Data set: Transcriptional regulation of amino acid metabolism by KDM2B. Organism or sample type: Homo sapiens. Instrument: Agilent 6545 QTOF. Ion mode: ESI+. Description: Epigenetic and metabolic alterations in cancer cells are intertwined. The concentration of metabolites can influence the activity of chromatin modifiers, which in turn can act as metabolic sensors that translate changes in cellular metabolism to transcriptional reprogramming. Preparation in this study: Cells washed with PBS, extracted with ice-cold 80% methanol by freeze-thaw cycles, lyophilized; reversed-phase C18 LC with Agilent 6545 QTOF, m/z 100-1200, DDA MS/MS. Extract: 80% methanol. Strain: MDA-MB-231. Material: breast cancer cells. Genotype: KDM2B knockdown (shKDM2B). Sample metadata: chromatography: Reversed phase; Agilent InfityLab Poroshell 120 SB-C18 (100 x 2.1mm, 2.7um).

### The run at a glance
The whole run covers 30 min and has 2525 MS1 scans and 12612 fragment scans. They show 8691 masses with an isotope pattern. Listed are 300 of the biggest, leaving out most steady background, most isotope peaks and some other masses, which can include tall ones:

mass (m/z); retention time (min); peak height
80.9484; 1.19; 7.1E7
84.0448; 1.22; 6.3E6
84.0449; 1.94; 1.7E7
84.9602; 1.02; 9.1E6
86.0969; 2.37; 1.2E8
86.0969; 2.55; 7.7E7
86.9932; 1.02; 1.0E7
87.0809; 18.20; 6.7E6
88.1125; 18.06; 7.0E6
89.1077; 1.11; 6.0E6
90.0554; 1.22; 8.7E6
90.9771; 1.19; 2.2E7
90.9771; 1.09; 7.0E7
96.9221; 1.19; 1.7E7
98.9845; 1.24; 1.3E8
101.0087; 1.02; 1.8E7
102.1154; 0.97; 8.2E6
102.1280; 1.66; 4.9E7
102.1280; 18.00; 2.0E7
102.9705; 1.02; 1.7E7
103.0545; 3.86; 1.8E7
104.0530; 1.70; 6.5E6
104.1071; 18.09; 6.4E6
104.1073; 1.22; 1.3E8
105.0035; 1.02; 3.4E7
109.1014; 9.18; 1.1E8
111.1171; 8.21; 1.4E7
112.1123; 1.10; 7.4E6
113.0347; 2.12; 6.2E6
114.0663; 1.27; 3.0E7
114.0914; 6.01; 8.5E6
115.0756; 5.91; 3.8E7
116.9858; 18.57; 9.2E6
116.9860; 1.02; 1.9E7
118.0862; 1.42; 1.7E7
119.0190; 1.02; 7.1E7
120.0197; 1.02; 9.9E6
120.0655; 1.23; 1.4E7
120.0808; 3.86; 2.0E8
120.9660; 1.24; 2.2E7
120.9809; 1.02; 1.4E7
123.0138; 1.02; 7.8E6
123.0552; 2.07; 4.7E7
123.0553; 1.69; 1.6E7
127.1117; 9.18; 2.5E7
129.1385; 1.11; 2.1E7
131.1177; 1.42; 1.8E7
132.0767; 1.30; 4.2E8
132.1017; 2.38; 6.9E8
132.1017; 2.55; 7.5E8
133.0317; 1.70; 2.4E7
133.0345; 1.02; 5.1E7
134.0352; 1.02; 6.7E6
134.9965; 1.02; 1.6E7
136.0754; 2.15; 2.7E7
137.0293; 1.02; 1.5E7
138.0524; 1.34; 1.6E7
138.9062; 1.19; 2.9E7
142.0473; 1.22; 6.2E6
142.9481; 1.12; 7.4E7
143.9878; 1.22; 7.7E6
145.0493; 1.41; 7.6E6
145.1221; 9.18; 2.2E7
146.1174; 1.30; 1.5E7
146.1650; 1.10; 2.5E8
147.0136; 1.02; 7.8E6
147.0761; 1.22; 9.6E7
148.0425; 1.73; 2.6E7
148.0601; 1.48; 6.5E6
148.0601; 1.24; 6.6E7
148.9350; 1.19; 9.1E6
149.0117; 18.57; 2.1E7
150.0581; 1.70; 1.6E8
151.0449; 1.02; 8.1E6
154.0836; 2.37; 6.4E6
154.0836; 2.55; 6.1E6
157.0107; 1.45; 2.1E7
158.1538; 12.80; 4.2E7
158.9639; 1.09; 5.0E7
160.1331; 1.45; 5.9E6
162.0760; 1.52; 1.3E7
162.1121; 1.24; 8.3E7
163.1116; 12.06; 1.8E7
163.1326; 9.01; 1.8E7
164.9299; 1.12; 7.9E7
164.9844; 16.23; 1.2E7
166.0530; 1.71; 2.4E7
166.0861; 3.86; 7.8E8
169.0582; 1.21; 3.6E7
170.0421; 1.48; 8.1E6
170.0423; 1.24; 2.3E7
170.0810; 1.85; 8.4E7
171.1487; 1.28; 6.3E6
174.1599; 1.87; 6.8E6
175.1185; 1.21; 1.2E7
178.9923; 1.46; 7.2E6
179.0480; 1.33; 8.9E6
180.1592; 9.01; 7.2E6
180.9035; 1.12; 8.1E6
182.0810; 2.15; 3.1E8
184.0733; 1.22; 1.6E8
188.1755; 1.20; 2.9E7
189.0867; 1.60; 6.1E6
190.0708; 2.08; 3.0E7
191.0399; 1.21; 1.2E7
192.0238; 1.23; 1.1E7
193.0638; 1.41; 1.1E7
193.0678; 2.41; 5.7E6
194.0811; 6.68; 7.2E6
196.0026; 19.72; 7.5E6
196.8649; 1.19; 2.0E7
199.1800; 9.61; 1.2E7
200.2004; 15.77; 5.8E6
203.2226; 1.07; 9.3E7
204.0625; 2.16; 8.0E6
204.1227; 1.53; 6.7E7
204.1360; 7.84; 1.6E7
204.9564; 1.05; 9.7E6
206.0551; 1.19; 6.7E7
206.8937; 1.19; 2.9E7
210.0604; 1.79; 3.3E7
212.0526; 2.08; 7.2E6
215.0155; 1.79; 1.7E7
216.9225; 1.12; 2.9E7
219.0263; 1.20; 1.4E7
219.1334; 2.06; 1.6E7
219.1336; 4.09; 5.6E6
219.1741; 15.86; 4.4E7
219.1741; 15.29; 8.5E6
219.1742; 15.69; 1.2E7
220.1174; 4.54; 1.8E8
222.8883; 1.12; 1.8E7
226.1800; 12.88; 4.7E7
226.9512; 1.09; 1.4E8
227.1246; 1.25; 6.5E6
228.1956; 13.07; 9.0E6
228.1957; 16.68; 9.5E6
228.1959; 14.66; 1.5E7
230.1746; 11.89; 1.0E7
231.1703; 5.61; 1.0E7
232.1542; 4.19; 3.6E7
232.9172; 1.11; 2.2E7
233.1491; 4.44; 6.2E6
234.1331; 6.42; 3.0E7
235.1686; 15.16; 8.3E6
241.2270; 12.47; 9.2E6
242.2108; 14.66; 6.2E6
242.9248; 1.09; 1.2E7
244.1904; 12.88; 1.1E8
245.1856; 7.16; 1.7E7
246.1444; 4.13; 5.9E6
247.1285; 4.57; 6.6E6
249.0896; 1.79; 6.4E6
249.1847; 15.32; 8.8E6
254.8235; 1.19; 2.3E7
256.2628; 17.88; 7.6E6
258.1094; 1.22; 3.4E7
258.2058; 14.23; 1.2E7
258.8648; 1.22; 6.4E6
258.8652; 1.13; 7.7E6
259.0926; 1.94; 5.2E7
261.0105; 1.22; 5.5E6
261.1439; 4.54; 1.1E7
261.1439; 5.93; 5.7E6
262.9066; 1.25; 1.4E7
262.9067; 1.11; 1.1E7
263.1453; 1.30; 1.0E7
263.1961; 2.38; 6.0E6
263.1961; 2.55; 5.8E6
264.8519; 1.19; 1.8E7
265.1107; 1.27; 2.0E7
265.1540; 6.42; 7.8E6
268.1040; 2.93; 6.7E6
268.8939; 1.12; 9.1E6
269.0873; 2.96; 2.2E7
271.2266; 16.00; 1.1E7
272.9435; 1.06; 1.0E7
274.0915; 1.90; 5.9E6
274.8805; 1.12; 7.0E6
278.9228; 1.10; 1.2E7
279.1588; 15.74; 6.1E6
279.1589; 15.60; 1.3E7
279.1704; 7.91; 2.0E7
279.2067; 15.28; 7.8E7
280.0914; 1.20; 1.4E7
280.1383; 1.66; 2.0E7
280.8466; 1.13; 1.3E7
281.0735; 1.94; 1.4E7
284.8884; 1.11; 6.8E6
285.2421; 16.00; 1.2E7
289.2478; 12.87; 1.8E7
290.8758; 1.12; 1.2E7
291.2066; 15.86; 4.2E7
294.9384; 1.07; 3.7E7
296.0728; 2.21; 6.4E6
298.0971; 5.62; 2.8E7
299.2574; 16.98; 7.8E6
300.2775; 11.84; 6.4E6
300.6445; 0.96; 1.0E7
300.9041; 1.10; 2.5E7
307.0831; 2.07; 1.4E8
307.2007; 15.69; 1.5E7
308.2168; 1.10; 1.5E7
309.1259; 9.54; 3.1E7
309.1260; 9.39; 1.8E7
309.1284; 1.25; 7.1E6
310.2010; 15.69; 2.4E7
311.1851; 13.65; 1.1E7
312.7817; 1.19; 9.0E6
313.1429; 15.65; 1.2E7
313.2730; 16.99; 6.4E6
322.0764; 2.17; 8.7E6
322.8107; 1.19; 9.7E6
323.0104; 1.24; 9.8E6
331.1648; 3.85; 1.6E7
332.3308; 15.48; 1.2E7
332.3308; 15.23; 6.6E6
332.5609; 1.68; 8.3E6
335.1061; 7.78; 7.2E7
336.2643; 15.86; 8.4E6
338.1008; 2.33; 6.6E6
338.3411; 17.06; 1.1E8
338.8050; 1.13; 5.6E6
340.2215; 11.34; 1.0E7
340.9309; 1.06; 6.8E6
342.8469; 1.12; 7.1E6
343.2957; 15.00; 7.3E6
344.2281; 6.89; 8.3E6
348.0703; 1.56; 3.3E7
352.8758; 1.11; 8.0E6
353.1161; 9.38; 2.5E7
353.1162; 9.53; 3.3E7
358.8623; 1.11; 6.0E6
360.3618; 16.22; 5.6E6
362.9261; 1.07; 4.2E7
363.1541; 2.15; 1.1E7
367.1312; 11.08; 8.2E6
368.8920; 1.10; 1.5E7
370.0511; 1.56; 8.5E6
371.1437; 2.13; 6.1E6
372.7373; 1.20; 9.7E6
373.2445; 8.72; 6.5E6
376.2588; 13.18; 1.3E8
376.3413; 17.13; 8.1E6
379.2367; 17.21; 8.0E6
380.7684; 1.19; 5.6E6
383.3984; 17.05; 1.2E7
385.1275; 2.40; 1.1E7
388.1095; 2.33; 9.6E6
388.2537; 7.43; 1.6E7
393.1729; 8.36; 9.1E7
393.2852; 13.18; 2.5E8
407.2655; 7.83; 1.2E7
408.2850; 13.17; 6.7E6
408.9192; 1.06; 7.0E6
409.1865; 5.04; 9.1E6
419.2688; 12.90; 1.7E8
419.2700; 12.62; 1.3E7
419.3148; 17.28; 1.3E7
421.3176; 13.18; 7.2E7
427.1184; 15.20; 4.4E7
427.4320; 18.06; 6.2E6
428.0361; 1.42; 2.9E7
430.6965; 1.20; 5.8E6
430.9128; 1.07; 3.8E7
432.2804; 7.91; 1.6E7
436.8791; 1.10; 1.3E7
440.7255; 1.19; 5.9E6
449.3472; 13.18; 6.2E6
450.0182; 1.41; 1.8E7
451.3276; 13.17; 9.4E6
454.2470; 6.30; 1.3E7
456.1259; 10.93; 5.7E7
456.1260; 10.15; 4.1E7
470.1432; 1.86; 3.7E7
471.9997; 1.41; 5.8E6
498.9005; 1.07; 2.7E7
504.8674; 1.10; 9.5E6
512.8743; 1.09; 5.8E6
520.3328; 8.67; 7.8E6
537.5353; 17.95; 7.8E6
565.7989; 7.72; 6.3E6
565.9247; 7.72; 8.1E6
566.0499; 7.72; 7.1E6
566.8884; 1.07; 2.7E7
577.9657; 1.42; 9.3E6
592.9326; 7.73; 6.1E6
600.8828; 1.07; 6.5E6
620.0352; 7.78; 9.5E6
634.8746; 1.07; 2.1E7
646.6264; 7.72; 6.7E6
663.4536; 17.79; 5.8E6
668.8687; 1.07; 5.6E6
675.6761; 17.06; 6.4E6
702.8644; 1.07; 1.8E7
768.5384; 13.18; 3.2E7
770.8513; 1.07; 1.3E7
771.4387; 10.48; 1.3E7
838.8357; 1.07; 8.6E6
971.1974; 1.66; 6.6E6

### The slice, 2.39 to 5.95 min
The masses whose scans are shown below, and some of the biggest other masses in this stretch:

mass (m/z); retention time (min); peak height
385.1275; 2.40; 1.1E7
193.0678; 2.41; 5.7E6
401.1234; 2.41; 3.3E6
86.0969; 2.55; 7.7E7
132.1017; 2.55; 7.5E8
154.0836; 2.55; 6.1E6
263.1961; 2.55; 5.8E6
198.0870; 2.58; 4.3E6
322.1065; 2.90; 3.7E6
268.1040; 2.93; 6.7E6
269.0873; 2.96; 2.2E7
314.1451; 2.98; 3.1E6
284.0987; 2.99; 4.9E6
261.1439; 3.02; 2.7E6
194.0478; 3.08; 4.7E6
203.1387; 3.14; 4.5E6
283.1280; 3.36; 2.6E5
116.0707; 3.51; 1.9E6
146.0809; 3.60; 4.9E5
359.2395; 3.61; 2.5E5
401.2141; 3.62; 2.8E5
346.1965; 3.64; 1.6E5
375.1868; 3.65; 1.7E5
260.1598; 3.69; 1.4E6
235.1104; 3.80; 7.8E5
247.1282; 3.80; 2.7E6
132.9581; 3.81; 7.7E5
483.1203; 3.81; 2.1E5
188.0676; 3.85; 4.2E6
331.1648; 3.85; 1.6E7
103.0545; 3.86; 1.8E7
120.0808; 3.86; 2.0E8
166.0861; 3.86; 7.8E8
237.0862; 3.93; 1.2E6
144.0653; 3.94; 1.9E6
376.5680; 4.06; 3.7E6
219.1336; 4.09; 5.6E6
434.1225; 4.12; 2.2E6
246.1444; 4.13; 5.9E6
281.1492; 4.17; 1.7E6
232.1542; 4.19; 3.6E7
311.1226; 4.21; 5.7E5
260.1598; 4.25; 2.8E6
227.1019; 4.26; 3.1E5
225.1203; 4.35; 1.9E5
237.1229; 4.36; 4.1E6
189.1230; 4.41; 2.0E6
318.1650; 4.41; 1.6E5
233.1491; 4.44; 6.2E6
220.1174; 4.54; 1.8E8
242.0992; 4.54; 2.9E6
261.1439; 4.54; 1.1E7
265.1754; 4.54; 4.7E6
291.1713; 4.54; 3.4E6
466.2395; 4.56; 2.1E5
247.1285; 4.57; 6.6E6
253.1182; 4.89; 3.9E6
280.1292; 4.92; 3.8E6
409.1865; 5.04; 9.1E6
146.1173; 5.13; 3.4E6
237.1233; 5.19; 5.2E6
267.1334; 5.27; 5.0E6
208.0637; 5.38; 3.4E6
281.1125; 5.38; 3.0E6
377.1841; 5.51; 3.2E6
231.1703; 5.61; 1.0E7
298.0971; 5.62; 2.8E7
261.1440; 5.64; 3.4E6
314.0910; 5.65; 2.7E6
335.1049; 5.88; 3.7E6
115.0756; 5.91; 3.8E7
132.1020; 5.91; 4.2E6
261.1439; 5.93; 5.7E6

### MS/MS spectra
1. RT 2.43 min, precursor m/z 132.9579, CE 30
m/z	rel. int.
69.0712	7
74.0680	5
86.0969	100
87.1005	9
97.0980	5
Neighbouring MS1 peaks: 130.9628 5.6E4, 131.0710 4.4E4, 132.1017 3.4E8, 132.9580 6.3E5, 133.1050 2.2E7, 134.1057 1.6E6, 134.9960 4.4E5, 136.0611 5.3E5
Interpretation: Likely inorganic or metal-containing ion. A better scan would help confirm this. The spectrum may be mixed.

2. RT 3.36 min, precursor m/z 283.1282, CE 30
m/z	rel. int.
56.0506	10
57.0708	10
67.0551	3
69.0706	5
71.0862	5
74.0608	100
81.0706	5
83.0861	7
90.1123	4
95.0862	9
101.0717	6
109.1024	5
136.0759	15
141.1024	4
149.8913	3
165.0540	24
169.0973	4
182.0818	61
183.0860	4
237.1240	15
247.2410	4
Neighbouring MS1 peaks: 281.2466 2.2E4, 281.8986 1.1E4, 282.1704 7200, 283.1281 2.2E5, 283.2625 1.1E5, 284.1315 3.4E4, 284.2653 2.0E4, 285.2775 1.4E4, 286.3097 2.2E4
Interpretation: Likely Thr-Tyr, CC(O)C(N)C(=O)NC(Cc1ccc(O)cc1)C(=O)O or a close isomer (C13H18N2O5, [M+H]+). Likely class: Carboxylic acids and derivatives.
Fragment ions: 237.1240 = C12H17N2O3+ loss of CH2O2 | 182.0818 = C9H12NO3+ loss of C4H7NO2 | 136.0759 = C8H10NO+ loss of C5H9NO4 | 109.1024 = C8H13+ loss of C5H6N2O5 | 101.0717 = C4H9N2O+ loss of C9H10O4 | 95.0862 = C7H11+ loss of C6H8N2O5 | 83.0861 = C6H11+ | 81.0706 = C6H9+ | 74.0608 = C3H8NO+ | 71.0862 = C5H11+ | 69.0706 = C5H9+ | 57.0708 = C4H9+ | 56.0506 = C3H6N+

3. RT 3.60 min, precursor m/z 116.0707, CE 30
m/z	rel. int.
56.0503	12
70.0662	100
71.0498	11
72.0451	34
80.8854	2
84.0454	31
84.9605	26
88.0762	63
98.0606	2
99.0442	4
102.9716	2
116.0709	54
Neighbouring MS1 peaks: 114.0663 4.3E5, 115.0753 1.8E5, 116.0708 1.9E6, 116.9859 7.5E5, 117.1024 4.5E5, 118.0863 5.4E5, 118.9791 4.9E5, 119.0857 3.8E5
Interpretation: Ion formula C5H10NO2+; adduct and structure open. Possibly formed in the source.
Fragment ions: 116.0709 = C5H10NO2+ (precursor) | 99.0442 = C5H7O2+ loss of NH3 | 88.0762 = C4H10NO+ loss of CO | 84.0454 = C4H6NO+ loss of CH4O | 72.0451 = C3H6NO+ loss of C2H4O | 71.0498 = C4H7O+ loss of CH3NO | 70.0662 = C4H8N+ loss of CH2O2 | 56.0503 = C3H6N+ loss of C2H4O2

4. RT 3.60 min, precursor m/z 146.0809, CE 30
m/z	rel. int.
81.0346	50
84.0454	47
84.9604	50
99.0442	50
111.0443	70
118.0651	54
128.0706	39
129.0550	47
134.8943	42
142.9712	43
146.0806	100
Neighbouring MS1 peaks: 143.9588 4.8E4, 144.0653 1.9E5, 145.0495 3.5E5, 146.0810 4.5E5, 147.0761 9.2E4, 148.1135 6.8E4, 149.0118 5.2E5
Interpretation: Ion formula C6H12NO3+; adduct and structure open.
Fragment ions: 146.0806 = C6H12NO3+ (precursor) | 129.0550 = C6H9O3+ loss of NH3 | 128.0706 = C6H10NO2+ loss of H2O | 111.0443 = C6H7O2+ loss of H2O + NH3 | 99.0442 = C5H7O2+ loss of CH5NO | 84.0454 = C4H6NO+ loss of C2H6O2 | 81.0346 = C5H5O+
Possible structures for C6H11NO3 [M+H]+ (probability): 4-(aminomethyl)-5-oxopentanoic acid, NCC(C=O)CCC(=O)O, p=0.28 | 2-(aminomethyl)-3,4-dihydro-2H-pyran-3,4-diol, NCC1OC=CC(O)C1O, p=0.06 | 2-(hydroxymethyl)-4-oxopentanamide, CC(=O)CC(CO)C(N)=O, p=0.04 | not listed, p=0.62

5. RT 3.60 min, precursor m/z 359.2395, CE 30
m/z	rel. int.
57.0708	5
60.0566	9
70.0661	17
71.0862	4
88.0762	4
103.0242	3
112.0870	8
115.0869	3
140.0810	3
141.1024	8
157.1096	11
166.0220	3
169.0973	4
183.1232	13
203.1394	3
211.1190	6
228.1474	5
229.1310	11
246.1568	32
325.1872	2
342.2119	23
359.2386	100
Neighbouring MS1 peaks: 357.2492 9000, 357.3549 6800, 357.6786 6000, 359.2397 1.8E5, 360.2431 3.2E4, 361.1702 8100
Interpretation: By mass alone: 141.1024 C7H13N2O+, 115.0869 C5H11N2O+, 112.0870 C5H10N3+, 88.0762 C4H10NO+, 71.0862 C5H11+. Formula: undetermined. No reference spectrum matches.

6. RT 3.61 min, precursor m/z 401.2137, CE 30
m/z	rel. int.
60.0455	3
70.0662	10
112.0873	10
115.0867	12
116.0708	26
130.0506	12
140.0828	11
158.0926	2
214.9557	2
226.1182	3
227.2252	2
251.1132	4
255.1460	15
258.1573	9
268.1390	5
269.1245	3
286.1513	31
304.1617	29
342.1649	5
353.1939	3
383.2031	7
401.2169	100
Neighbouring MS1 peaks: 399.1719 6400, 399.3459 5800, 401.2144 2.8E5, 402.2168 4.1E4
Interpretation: Ion C16H29N6O6+, likely [M+H]+ of C16H28N6O6; structure open. Likely class: Polypeptides.
Fragment ions: 401.2169 = C16H29N6O6+ (precursor) | 353.1939 = C15H25N6O4+ loss of CH4O2 | 342.1649 = C13H22N6O5+• | 304.1617 = C11H22N5O5+ loss of C5H7NO | 286.1513 = C11H20N5O4+ loss of C5H9NO2 | 269.1245 = C11H17N4O4+ loss of C5H12N2O2 | 258.1573 = C10H20N5O3+ loss of C6H9NO3 | 255.1460 = C11H19N4O3+ loss of C5H10N2O3 | 158.0926 = C6H12N3O2+ | 140.0828 = C6H10N3O+ | 130.0506 = C5H8NO3+ | 116.0708 = C5H10NO2+ | 115.0867 = C5H11N2O+ | 112.0873 = C5H10N3+ | 70.0662 = C4H8N+ | 60.0455 = C2H6NO+

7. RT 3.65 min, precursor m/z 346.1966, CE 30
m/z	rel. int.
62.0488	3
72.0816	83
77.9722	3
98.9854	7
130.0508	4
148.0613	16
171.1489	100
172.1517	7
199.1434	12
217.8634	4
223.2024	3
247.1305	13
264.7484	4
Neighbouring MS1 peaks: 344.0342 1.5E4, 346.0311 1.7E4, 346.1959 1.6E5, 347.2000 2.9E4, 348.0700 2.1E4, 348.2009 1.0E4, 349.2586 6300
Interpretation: Tentative composition C15H28N3O6+. The call may need more than this one scan.
Fragment ions: 247.1305 = C10H19N2O5+ loss of C5H9NO | 171.1489 = C9H19N2O+ loss of C6H9NO5 | 148.0613 = C5H10NO4+ loss of C10H18N2O2 | 72.0816 = C4H10N+

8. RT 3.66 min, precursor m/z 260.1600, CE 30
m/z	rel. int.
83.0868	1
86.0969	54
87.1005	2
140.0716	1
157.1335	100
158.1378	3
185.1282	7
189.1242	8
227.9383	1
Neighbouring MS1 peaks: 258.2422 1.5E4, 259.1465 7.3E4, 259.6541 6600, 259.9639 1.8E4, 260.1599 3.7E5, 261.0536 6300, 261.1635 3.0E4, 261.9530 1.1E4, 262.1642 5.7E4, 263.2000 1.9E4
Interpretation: Ion C11H22N3O4+, likely [M+H]+ of C11H21N3O4; structure open.
Fragment ions: 189.1242 = C8H17N2O3+ loss of C3H5NO | 185.1282 = C9H17N2O2+ loss of C2H5NO2 | 157.1335 = C8H17N2O+ loss of C3H5NO3 | 86.0969 = C5H12N+ loss of C6H10N2O4
Possible structures for C11H21N3O4 [M+H]+ (probability): Ala-Leu-Gly, CC(C)CC(NC(=O)C(C)N)C(=O)NCC(=O)O, p=0.34 | Ala-Ile-Gly, CCC(C)C(NC(=O)C(C)N)C(=O)NCC(=O)O, p=0.07 | not listed, p=0.59

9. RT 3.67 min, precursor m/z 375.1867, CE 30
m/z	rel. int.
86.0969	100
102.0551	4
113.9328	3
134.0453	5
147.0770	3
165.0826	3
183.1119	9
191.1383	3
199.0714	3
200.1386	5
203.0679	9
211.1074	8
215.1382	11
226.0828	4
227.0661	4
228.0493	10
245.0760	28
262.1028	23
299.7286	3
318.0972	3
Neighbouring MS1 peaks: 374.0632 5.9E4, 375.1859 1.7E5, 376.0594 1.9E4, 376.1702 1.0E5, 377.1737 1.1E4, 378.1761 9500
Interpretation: Tentative composition C15H27N4O7+. The call may need more than this one scan.
Fragment ions: 228.0493 = C7H8N4O5+• | 203.0679 = C7H11N2O5+ loss of C8H16N2O2 | 134.0453 = C4H8NO4+ | 102.0551 = C4H8NO2+ | 86.0969 = C5H12N+

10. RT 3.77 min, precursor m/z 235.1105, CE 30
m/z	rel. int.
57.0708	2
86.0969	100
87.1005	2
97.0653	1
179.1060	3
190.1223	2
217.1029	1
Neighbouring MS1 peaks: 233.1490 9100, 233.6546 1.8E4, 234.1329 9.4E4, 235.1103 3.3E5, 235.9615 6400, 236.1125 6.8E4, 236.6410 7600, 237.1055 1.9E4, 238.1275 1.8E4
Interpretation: Ion C9H19N2O3S+, likely [M+H]+ of C9H18N2O3S; structure open. Likely class: Carboxylic acids and derivatives.
Fragment ions: 86.0969 = C5H12N+ loss of C4H7NO3S
Possible structures for C9H18N2O3S [M+H]+ (probability): leucylcysteine, CC(C)CC(N)C(=O)NC(CS)C(=O)O, p=0.19 | not listed, p=0.81

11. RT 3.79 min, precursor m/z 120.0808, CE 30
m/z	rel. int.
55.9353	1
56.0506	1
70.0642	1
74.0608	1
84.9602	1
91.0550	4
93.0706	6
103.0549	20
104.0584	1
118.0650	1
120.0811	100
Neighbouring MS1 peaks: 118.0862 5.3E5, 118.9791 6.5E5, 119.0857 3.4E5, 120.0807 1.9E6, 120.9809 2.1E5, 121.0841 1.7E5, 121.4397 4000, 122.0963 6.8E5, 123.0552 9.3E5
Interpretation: Ion formula C8H10N+; adduct and structure open. Possibly formed in the source.
Fragment ions: 120.0811 = C8H10N+ (precursor) | 103.0549 = C8H7+ loss of NH3 | 93.0706 = C7H9+ loss of HCN | 91.0550 = C7H7+ loss of CH3N | 56.0506 = C3H6N+ loss of C5H4

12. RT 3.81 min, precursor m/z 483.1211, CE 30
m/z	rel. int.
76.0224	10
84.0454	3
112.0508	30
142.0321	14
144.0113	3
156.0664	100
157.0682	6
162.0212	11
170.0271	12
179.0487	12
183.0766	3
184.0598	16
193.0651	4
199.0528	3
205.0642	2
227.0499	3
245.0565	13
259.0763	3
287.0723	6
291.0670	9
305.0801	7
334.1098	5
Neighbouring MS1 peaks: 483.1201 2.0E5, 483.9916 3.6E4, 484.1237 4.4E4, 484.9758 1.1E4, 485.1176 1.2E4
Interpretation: Ion C16H27N4O9S2+, likely [M+H]+ of C16H26N4O9S2; structure open. Likely class: Carboxylic acids and derivatives.
Fragment ions: 184.0598 = C6H8N4O3+• | 179.0487 = C5H11N2O3S+ | 170.0271 = C7H8NO2S+ | 156.0664 = C7H10NO3+ | 142.0321 = C6H8NOS+ | 112.0508 = C4H6N3O+ | 76.0224 = C2H6NS+
Possible structures for C16H26N4O9S2 [M+H]+ (probability): CC(NC(CCC(=O)NC(CS)C(=O)NCC(=O)O)C(=O)O)C(=O)NC(CS)C(=O)O (in silico), p=0.22 | not listed, p=0.78

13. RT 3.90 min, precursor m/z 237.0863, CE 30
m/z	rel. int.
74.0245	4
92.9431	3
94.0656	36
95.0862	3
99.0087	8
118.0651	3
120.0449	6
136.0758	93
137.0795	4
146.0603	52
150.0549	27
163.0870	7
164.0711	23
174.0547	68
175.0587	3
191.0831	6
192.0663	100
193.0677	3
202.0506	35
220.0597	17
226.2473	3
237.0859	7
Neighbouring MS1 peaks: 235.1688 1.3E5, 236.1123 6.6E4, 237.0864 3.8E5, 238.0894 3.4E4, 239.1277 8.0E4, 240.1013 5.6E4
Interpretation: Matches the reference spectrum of Formylkynurenine. Formula C11H12N2O4, ion [M+H]+, structure NC(CC(=O)c1ccccc1NC=O)C(=O)O. (Organooxygen compounds).
Fragment ions: 237.0859 = C11H13N2O4+ (precursor) | 202.0506 = C11H8NO3+ loss of H2O + NH3 | 192.0663 = C10H10NO3+ loss of CH3NO | 191.0831 = C10H11N2O2+ loss of CH2O2 | 174.0547 = C10H8NO2+ loss of CH5NO2 | 164.0711 = C9H10NO2+ loss of C2H3NO2 | 163.0870 = C9H11N2O+ loss of C2H2O3 | 150.0549 = C8H8NO2+ loss of C3H5NO2 | 146.0603 = C9H8NO+ loss of C2H5NO3 | 136.0758 = C8H10NO+ loss of C3H3NO3 | 120.0449 = C7H6NO+ loss of C4H7NO3 | 118.0651 = C8H8N+ loss of C3H5NO4 | 99.0087 = C4H3O3+ loss of C7H10N2O | 94.0656 = C6H8N+ loss of C5H5NO4 | 74.0245 = C2H4NO2+ loss of C9H9NO2

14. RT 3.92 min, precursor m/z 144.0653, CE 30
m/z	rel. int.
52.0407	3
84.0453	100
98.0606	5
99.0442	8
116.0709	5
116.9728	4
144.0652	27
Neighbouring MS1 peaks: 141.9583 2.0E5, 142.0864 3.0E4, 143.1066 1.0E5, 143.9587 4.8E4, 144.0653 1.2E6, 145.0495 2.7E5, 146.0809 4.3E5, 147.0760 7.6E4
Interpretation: Ion formula C6H10NO3+; adduct and structure open. Likely class: Carboxylic acids and derivatives.
Fragment ions: 144.0652 = C6H10NO3+ (precursor) | 116.0709 = C5H10NO2+ loss of CO | 99.0442 = C5H7O2+ loss of CH3NO | 98.0606 = C5H8NO+ loss of CH2O2 | 84.0453 = C4H6NO+ loss of C2H4O2
Possible structures (probability): Methyl L-pyroglutamate, COC(=O)C1CCC(O)=N1 as [M+H]+, p=0.36 | Glutamic acid gamma methyl ester, COC(=O)CCC(N)C(=O)O as [M+H-H2O]+, p=0.05 | methyl glutamate, COC(=O)C(N)CCC(=O)O as [M+H-H2O]+, p=0.04 | not listed, p=0.55

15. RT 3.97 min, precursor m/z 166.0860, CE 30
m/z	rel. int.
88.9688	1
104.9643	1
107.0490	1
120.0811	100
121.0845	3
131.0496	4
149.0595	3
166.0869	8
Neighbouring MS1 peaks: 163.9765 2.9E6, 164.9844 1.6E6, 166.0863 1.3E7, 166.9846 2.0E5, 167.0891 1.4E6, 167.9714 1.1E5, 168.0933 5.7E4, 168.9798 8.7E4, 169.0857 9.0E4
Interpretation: Phenylalanine, NC(Cc1ccccc1)C(=O)O; C9H11NO2, [M+H]+. No standard was run. Likely class: Carboxylic acids and derivatives.
Fragment ions: 166.0869 = C9H12NO2+ (precursor) | 120.0811 = C8H10N+ phenylalanine immonium
Possible structures for C9H11NO2 [M+H]+ (probability): Phenylalanine, NC(Cc1ccccc1)C(=O)O, p=0.93 | not listed, p=0.07

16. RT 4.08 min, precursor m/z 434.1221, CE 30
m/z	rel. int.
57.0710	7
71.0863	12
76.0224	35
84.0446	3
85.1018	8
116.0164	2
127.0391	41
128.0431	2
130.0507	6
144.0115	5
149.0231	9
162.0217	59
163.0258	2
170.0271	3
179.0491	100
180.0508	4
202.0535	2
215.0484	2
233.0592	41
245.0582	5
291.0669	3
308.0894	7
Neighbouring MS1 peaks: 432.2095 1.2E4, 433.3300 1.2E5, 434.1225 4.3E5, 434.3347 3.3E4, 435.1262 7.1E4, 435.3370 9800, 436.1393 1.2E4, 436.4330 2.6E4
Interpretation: Ion C16H24N3O9S+, likely [M+H]+ of C16H23N3O9S; structure open. Likely class: Carboxylic acids and derivatives.
Fragment ions: 308.0894 = C13H14N3O6+ | 149.0231 = C8H5O3+ | 144.0115 = C5H6NO2S+ | 130.0507 = C5H8NO3+ | 127.0391 = C6H7O3+ | 85.1018 = C6H13+ | 76.0224 = C2H6NS+ | 71.0863 = C5H11+ | 57.0710 = C4H9+

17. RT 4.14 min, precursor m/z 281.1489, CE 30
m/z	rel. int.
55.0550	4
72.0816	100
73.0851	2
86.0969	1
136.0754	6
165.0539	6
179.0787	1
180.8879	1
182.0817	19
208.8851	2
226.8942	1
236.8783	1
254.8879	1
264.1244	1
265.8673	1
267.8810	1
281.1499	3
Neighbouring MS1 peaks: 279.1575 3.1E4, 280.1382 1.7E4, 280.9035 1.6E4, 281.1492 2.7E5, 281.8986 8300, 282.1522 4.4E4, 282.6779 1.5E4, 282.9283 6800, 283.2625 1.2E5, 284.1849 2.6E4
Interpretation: C14H20N2O4, seen as [M+H]+. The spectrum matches Val-Tyr, CC(C)C(N)C(=O)NC(Cc1ccc(O)cc1)C(=O)O (MSI level 2). Class: Carboxylic acids and derivatives.
Fragment ions: 281.1499 = C14H21N2O4+ (precursor) | 182.0817 = C9H12NO3+ loss of C5H9NO | 136.0754 = C8H10NO+ tyrosine immonium | 72.0816 = C4H10N+ valine immonium | 55.0550 = C4H7+

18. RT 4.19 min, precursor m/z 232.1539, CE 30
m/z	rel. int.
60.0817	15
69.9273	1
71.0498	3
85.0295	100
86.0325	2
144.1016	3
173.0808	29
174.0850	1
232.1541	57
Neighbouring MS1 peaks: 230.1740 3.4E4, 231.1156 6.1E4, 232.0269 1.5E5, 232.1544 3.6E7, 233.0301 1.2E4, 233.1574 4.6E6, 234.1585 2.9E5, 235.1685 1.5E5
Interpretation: Ion formula C11H22NO4+; adduct and structure open. Likely class: Fatty Acyls.
Fragment ions: 232.1541 = C11H22NO4+ (precursor) | 173.0808 = C8H13O4+ loss of C3H9N | 85.0295 = C4H5O2+ loss of C7H17NO2 | 60.0817 = C3H10N+ loss of C8H12O4

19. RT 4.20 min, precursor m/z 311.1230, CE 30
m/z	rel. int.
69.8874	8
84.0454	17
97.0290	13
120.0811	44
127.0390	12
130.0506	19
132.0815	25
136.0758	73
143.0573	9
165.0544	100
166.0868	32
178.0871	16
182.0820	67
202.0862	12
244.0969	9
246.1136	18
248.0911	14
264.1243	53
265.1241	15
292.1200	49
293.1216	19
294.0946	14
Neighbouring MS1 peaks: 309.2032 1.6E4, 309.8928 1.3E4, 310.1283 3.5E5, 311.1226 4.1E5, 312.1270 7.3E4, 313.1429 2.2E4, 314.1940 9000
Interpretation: Glutamyltyrosine, NC(CCC(=O)NC(Cc1ccc(O)cc1)C(=O)O)C(=O)O or a close isomer (C14H18N2O6, [M+H]+). Likely class: Carboxylic acids and derivatives.
Fragment ions: 202.0862 = C12H12NO2+ loss of C2H7NO4 | 182.0820 = C9H12NO3+ loss of C5H7NO3 | 178.0871 = C10H12NO2+ loss of C4H7NO4 | 166.0868 = C9H12NO2+ loss of C5H7NO4 | 165.0544 = C9H9O3+ loss of C5H10N2O3 | 136.0758 = C8H10NO+ loss of C6H9NO5 | 132.0815 = C9H10N+ loss of C5H9NO6 | 130.0506 = C5H8NO3+ loss of C9H11NO3 | 127.0390 = C6H7O3+ loss of C8H12N2O3 | 120.0811 = C8H10N+ loss of C6H9NO6 | 97.0290 = C5H5O2+ | 84.0454 = C4H6NO+
Possible structures for C14H18N2O6 [M+H]+ (probability): Glutamyltyrosine, NC(CCC(=O)NC(Cc1ccc(O)cc1)C(=O)O)C(=O)O, p=0.30 | NC(=O)CCC(NC(Cc1ccc(O)cc1)C(=O)O)C(=O)O, p=0.12 | not listed, p=0.58

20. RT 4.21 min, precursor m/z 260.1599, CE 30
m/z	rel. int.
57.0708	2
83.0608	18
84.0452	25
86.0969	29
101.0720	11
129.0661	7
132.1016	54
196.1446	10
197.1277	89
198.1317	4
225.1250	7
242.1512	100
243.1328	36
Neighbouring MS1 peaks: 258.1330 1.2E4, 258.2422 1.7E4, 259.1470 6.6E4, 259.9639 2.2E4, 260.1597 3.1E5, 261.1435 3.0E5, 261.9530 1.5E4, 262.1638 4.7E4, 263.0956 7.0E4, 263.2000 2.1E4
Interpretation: Ion C11H22N3O4+, likely [M+H]+ of C11H21N3O4; structure open. Likely class: Carboxylic acids and derivatives.
Fragment ions: 242.1512 = C11H20N3O3+ loss of H2O | 225.1250 = C11H17N2O3+ loss of H2O + NH3 | 196.1446 = C10H18N3O+ loss of CH2O2 + H2O | 132.1016 = C6H14NO2+ loss of C5H8N2O2 | 129.0661 = C5H9N2O2+ loss of C6H13NO2 | 101.0720 = C4H9N2O+ loss of C7H13NO3 | 86.0969 = C5H12N+ loss of C6H10N2O4 | 84.0452 = C4H6NO+ loss of C7H16N2O3 | 83.0608 = C4H7N2+ loss of C7H15NO4
Possible structures for C11H21N3O4 [M+H]+ (probability): Gln-Ile, CCC(C)C(NC(=O)C(N)CCC(N)=O)C(=O)O, p=0.10 | Gln-Leu, CC(C)CC(NC(=O)C(N)CCC(N)=O)C(=O)O, p=0.06 | not listed, p=0.84

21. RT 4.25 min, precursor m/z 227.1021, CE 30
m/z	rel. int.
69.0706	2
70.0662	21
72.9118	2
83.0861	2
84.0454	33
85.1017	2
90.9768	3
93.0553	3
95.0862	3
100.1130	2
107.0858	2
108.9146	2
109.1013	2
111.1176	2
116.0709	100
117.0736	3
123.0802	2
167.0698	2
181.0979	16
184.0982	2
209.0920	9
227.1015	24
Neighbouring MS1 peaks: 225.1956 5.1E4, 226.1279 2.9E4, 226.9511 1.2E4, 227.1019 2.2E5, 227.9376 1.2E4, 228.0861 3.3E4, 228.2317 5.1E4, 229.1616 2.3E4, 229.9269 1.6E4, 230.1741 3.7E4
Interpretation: Level 2: PyroGlu-Pro | C10H14N2O4 | [M+H]+ | O=C1CCC(C(=O)N2CCCC2C(=O)O)N1 Isomers are not excluded. Compound class: Organic acids and derivatives > Carboxylic acids and derivatives.
Fragment ions: 227.1015 = C10H15N2O4+ (precursor) | 209.0920 = C10H13N2O3+ loss of H2O | 181.0979 = C9H13N2O2+ loss of CH2O2 | 116.0709 = C5H10NO2+ loss of C5H5NO2 | 84.0454 = C4H6NO+ loss of C6H9NO3 | 70.0662 = C4H8N+ pyrrolinium (proline/pyrrolidine immonium)

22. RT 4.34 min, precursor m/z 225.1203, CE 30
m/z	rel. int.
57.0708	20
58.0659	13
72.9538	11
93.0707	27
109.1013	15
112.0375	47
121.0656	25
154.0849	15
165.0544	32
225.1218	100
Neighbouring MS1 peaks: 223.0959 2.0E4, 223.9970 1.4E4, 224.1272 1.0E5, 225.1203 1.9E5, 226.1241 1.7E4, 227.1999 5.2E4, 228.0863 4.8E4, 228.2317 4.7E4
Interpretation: Tentative composition C9H18N2NaO3+. Another ion of the same compound would help confirm this.
Fragment ions: 225.1218 = C9H18N2NaO3+ (precursor) | 154.0849 = C6H13NNaO2+ loss of C3H5NO | 121.0656 = C8H9O+ | 112.0375 = C3H7NNaO2+ loss of C6H11NO | 109.1013 = C8H13+ loss of CH5N2NaO3 | 93.0707 = C7H9+ | 58.0659 = C3H8N+ loss of C6H10NNaO3 | 57.0708 = C4H9+ loss of C5H9N2NaO3

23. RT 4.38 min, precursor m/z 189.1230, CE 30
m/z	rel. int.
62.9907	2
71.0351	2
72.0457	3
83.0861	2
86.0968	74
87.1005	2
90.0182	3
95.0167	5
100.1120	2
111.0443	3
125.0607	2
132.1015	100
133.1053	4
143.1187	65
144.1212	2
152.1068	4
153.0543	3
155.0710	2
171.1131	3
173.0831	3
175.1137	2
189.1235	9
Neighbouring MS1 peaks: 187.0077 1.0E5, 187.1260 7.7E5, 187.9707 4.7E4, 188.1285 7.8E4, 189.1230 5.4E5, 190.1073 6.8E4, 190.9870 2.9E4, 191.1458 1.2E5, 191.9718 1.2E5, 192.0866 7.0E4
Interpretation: Tentative composition C9H19N2S+. What was isolated is the M+2 isotope of that ion.

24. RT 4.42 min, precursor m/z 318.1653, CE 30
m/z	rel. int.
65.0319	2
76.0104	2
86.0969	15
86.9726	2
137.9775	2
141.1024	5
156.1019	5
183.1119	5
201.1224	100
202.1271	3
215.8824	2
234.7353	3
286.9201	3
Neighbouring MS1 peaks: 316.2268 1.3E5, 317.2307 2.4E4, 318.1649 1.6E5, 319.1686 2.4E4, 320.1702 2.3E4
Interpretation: Tentative composition C13H24N3O6+. The call may need more than this one scan.

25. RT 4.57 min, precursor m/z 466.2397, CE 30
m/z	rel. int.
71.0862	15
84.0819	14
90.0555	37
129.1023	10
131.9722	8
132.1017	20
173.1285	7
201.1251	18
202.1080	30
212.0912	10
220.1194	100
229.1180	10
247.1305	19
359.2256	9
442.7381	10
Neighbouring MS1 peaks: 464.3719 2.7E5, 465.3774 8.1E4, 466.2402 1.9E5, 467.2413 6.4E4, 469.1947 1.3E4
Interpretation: By mass alone: 129.1023 C6H13N2O+, 90.0555 C3H8NO2+, 71.0862 C5H11+. Formula: undetermined. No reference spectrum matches.

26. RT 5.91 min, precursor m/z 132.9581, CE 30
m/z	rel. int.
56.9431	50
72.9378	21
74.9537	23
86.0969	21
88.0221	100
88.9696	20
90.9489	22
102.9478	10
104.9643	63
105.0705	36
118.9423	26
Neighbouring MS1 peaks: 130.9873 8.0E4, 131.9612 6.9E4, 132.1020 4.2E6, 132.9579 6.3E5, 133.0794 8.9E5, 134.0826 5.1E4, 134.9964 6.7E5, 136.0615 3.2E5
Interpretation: Likely inorganic or metal-containing ion. The spectrum may be mixed.

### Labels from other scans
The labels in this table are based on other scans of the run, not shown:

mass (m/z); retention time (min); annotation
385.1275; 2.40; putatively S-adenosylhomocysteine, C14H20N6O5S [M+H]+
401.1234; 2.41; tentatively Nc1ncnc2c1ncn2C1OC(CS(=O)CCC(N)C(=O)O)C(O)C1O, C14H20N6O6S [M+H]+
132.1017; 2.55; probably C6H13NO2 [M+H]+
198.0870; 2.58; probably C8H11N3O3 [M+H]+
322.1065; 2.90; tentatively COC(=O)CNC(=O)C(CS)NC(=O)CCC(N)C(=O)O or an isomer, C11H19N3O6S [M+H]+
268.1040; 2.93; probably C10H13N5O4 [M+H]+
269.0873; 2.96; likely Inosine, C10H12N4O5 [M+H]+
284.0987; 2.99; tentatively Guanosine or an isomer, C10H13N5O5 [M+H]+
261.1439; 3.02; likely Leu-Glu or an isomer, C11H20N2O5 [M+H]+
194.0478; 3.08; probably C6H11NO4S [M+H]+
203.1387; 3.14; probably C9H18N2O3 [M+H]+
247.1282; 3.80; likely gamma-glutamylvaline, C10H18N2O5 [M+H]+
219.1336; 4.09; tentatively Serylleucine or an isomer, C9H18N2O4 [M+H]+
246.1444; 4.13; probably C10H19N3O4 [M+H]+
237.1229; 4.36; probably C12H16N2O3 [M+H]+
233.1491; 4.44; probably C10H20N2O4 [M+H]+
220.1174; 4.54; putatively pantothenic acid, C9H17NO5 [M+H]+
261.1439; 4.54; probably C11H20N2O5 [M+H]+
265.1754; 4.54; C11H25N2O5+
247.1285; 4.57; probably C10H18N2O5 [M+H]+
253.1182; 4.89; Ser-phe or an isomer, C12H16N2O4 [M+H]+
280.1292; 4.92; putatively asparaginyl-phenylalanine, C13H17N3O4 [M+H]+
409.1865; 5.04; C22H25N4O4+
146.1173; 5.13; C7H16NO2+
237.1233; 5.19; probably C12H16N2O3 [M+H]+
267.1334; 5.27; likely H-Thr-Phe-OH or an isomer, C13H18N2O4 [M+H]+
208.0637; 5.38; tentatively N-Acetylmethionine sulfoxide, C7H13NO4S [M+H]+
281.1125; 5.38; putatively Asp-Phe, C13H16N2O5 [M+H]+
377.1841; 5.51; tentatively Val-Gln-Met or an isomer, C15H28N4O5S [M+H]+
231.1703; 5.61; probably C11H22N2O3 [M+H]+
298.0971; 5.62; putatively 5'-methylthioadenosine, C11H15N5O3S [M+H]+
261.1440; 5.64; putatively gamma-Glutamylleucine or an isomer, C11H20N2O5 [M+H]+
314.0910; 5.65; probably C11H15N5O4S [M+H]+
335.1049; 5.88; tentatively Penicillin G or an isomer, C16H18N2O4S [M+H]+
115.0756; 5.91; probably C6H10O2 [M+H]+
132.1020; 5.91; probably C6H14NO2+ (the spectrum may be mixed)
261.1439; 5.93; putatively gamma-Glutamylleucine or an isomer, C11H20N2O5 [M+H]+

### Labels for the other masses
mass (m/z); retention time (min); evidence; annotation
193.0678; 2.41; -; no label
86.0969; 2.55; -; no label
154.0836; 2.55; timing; probably [M+Na]+ of the molecule that gives 132.1017 (C6H13NO2)
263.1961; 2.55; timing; probably [2M+H]+ of the molecule that gives 132.1017 (C6H13NO2)
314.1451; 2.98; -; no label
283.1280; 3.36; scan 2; likely Thr-Tyr or an isomer, C13H18N2O5 [M+H]+
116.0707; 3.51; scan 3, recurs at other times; C5H10NO2+ (perhaps background, or a peak's tail)
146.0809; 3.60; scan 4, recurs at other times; C6H12NO3+ (perhaps background, or a peak's tail)
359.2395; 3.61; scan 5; no label
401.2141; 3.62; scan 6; probably C16H28N6O6 [M+H]+
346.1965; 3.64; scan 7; tentatively C15H28N3O6+
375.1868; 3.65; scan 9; tentatively C15H27N4O7+
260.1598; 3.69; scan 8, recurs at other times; probably C11H21N3O4 [M+H]+ (perhaps background, or a peak's tail)
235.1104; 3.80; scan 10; probably C9H18N2O3S [M+H]+
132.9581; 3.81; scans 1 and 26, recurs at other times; probably an inorganic or metal-containing ion (perhaps background, or a peak's tail)
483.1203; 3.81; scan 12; probably C16H26N4O9S2 [M+H]+
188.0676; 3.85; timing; probably [M+Na]+ of the molecule that gives 166.0861 (Phenylalanine)
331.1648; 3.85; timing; probably [2M+H]+ of the molecule that gives 166.0861 (Phenylalanine)
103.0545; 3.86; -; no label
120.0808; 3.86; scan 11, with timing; C8H10N+, probably an in-source fragment of the molecule that gives 166.0861 (Phenylalanine)
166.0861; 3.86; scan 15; Phenylalanine, C9H11NO2 [M+H]+
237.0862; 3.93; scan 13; putatively Formylkynurenine, C11H12N2O4 [M+H]+
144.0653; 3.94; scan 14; C6H10NO3+
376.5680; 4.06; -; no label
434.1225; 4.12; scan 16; probably C16H23N3O9S [M+H]+
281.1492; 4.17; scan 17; putatively Val-Tyr, C14H20N2O4 [M+H]+
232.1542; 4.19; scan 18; C11H22NO4+
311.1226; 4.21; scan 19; Glutamyltyrosine or an isomer, C14H18N2O6 [M+H]+
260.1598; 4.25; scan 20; probably C11H21N3O4 [M+H]+
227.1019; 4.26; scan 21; putatively PyroGlu-Pro, C10H14N2O4 [M+H]+
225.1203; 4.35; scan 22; tentatively C9H18N2NaO3+
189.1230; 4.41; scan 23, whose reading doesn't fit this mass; no label
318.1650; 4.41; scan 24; tentatively C13H24N3O6+
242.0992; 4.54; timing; probably [M+Na]+ of the molecule that gives 220.1174 (putatively pantothenic acid)
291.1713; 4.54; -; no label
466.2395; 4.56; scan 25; no label

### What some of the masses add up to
- At 2.55 min, 3 masses probably come from one molecule, C6H13NO2: 132.1017 [M+H]+, 154.0836 [M+Na]+ and 263.1961 [2M+H]+.
- At 3.86 min, 4 masses probably come from one molecule, Phenylalanine (C9H11NO2): 166.0861 [M+H]+, 188.0676 [M+Na]+, 331.1648 [2M+H]+ and 120.0808 fragment.
- At 4.54 min, 2 masses probably come from one molecule, putatively pantothenic acid (C9H17NO5): 220.1174 [M+H]+ and 242.0992 [M+Na]+.